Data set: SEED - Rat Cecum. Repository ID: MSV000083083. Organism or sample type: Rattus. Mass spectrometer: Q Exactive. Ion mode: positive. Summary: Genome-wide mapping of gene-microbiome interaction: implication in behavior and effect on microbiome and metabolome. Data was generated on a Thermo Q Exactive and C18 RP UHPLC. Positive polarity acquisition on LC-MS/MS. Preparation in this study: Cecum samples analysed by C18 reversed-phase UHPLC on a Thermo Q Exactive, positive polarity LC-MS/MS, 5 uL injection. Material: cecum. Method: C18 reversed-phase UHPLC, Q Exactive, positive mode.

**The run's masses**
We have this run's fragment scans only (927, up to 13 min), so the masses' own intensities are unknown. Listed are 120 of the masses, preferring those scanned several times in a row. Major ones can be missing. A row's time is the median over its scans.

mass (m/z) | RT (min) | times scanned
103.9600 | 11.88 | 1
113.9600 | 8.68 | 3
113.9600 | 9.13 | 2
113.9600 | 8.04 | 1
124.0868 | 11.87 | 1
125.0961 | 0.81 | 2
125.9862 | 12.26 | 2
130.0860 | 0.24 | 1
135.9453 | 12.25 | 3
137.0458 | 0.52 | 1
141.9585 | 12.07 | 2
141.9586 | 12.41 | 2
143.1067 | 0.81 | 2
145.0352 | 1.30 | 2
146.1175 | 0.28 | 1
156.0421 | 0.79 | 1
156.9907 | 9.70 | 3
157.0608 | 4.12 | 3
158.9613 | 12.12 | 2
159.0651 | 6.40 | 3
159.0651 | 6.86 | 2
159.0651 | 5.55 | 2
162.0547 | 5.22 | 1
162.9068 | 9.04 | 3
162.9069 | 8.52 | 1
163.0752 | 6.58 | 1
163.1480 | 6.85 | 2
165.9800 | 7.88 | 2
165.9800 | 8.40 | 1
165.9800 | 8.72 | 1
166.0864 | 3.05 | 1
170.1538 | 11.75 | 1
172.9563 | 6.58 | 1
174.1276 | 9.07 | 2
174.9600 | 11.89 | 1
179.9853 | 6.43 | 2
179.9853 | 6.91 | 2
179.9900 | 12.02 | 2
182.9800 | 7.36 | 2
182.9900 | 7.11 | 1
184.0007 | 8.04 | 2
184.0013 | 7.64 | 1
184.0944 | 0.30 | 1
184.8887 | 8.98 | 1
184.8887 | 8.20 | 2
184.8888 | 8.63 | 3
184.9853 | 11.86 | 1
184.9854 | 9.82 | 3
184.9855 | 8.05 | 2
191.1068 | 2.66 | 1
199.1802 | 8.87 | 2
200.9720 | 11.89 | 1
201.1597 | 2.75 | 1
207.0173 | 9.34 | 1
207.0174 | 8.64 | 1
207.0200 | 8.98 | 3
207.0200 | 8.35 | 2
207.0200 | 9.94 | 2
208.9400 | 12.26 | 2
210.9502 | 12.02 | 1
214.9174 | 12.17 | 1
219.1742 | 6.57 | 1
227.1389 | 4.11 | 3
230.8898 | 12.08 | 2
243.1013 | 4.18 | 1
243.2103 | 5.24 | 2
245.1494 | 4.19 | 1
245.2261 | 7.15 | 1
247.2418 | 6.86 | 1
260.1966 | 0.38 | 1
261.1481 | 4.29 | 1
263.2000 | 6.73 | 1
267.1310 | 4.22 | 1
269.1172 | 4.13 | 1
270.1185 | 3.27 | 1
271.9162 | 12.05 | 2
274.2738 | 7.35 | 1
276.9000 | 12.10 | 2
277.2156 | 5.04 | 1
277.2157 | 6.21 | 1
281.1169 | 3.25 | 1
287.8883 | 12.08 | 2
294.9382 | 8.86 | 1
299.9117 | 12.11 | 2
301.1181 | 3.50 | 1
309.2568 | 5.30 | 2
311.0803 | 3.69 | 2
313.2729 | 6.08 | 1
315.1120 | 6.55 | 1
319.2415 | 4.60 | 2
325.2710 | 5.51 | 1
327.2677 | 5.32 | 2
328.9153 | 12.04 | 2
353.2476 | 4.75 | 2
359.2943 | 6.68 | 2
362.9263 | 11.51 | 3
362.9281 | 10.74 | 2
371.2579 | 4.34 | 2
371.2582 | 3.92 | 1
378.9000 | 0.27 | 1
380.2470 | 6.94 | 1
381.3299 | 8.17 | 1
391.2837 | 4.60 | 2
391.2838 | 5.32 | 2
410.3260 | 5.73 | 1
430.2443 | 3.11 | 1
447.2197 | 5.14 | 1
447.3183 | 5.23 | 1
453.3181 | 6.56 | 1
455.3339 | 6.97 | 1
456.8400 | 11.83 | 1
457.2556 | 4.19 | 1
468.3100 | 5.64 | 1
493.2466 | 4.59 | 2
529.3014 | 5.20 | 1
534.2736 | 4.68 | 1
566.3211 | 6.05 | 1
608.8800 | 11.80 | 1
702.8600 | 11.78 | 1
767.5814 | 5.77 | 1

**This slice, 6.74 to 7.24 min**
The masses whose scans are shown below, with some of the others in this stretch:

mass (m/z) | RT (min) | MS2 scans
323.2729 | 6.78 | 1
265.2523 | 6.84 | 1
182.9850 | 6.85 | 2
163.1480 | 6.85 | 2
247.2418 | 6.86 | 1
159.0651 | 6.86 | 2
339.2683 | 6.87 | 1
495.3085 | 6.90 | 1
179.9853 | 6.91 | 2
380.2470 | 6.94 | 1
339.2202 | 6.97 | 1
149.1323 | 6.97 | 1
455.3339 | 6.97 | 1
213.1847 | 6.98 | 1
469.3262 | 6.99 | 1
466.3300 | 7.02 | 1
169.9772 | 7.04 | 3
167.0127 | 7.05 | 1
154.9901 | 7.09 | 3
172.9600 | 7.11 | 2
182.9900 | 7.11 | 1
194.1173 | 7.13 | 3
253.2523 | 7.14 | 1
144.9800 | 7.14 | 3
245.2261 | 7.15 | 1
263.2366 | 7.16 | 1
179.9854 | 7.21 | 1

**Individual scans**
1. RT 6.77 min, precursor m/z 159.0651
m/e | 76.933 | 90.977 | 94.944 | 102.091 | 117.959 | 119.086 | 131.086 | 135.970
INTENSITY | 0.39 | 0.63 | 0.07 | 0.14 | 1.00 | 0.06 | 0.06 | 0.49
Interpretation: Reads as inorganic or metal-containing ion. This scan alone may not settle the call.

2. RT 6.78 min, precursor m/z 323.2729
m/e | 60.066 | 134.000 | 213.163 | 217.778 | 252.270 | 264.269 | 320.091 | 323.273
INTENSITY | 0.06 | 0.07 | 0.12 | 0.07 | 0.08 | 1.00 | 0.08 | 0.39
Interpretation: Ion formula probably C24H35+. This scan alone may not settle the call. Some main peaks are unassigned, so the spectrum may be mixed.

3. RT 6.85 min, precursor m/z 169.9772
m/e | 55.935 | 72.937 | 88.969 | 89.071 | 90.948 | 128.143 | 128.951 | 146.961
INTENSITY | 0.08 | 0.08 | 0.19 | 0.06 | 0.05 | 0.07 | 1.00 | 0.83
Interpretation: Reads as inorganic or metal-containing ion.

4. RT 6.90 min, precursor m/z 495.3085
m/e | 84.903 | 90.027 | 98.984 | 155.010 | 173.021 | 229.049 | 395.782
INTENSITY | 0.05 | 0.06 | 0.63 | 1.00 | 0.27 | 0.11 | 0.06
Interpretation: Ion C24H48O8P+, likely [M+H]+ of C24H47O8P; structure open. Likely class: Glycerophospholipids.
Assigned peaks:
98.984 = H4O4P+
155.010 = C3H8O5P+
173.021 = C3H10O6P+

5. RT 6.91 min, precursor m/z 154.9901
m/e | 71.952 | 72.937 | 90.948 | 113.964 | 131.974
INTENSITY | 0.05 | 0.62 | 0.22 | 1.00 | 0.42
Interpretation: Reads as inorganic or metal-containing ion.

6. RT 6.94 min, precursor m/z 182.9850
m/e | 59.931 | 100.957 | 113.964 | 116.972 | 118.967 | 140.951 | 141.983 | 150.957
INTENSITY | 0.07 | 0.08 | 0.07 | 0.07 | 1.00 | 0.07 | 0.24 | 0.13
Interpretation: Reads as inorganic or metal-containing ion.

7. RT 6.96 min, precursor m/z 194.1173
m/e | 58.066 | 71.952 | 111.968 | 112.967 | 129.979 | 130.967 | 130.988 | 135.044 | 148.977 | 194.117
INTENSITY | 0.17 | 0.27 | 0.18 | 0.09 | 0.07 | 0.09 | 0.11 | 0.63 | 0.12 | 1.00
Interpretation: Ion C11H16NO2+, likely [M]+ of C11H16NO2; structure open.

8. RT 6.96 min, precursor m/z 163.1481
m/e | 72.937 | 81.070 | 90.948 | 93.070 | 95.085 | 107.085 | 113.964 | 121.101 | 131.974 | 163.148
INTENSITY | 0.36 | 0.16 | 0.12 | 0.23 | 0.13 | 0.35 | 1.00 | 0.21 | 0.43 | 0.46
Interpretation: Composition C12H19+; not identified further. This scan alone may not settle the call. Some main peaks are unassigned, so the spectrum may be mixed.

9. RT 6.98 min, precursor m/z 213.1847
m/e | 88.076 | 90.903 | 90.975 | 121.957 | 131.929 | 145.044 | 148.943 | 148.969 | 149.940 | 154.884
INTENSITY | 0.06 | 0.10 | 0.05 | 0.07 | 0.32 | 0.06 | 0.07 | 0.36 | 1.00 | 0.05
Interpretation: Reads as inorganic or metal-containing ion.

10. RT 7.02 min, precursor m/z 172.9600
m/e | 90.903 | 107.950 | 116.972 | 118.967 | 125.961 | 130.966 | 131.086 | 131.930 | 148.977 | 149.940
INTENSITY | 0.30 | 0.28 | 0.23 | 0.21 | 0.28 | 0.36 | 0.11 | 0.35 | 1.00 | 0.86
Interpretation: Reads as inorganic or metal-containing ion.

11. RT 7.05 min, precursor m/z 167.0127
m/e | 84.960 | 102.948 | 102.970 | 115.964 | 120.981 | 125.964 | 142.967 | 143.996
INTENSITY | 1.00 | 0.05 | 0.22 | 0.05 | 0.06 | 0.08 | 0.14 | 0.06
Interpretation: Reads as inorganic or metal-containing ion.

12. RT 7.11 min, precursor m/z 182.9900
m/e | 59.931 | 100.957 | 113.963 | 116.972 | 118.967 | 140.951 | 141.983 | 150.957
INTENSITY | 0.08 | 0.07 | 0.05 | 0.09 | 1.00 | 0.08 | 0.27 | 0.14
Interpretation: Reads as inorganic or metal-containing ion.

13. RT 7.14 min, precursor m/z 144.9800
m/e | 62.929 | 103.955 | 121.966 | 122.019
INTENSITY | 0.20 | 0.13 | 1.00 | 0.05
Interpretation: Reads as inorganic or metal-containing ion. This scan alone may not settle the call.

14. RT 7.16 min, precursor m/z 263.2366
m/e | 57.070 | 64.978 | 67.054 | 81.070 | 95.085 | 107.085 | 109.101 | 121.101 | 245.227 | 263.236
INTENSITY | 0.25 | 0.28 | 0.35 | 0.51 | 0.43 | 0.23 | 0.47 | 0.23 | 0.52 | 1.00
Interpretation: Composition C18H31O+; not identified further.
Assigned peaks:
57.070 = C4H9+
67.054 = C5H7+
81.070 = C6H9+
95.085 = C7H11+
107.085 = C8H11+
109.101 = C8H13+
121.101 = C9H13+
245.227 = C18H29+ (H2O lost)
263.236 = C18H31O+ precursor

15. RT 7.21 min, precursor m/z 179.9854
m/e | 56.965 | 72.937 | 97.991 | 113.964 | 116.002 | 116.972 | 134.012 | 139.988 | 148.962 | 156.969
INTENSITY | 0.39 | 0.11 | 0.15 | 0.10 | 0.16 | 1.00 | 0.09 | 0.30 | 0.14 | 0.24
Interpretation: Reads as inorganic or metal-containing ion.

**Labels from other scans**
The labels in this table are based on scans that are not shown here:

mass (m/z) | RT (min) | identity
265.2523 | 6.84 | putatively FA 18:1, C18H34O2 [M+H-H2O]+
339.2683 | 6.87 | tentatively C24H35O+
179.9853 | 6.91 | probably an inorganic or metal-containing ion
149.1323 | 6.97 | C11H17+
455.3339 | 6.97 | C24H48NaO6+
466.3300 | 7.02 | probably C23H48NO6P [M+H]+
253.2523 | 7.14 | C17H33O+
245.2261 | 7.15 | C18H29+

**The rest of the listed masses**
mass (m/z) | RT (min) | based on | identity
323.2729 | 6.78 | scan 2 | tentatively C24H35+ (the spectrum may be mixed)
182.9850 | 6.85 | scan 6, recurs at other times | probably an inorganic or metal-containing ion (perhaps background, or a peak's tail)
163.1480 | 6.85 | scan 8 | probably C12H19+ (the spectrum may be mixed)
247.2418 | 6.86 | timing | probably [M+H-2H2O]+ of the molecule that gives 265.2523 (putatively FA 18:1)
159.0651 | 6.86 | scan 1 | probably an inorganic or metal-containing ion
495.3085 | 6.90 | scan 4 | probably C24H47O8P [M+H]+
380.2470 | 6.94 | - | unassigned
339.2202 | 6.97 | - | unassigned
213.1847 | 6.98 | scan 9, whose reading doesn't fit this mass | unassigned
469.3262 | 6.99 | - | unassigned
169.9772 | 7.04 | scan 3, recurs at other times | probably an inorganic or metal-containing ion (perhaps background, or a peak's tail)
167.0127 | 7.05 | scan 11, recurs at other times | probably an inorganic or metal-containing ion (perhaps background, or a peak's tail)
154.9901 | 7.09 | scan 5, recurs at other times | probably an inorganic or metal-containing ion (perhaps background, or a peak's tail)
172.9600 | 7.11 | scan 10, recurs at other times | probably an inorganic or metal-containing ion (perhaps background, or a peak's tail)
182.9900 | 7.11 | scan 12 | probably an inorganic or metal-containing ion
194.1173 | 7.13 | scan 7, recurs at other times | probably C11H16NO2 [M]+ (perhaps background, or a peak's tail)
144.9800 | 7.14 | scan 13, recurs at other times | probably an inorganic or metal-containing ion (perhaps background, or a peak's tail)
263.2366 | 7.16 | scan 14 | C18H31O+
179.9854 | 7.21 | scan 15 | probably an inorganic or metal-containing ion

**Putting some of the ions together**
- At 6.84 min, 2 masses probably come from one molecule, putatively FA 18:1 (C18H34O2): 265.2523 [M+H-H2O]+ and 247.2418 [M+H-2H2O]+.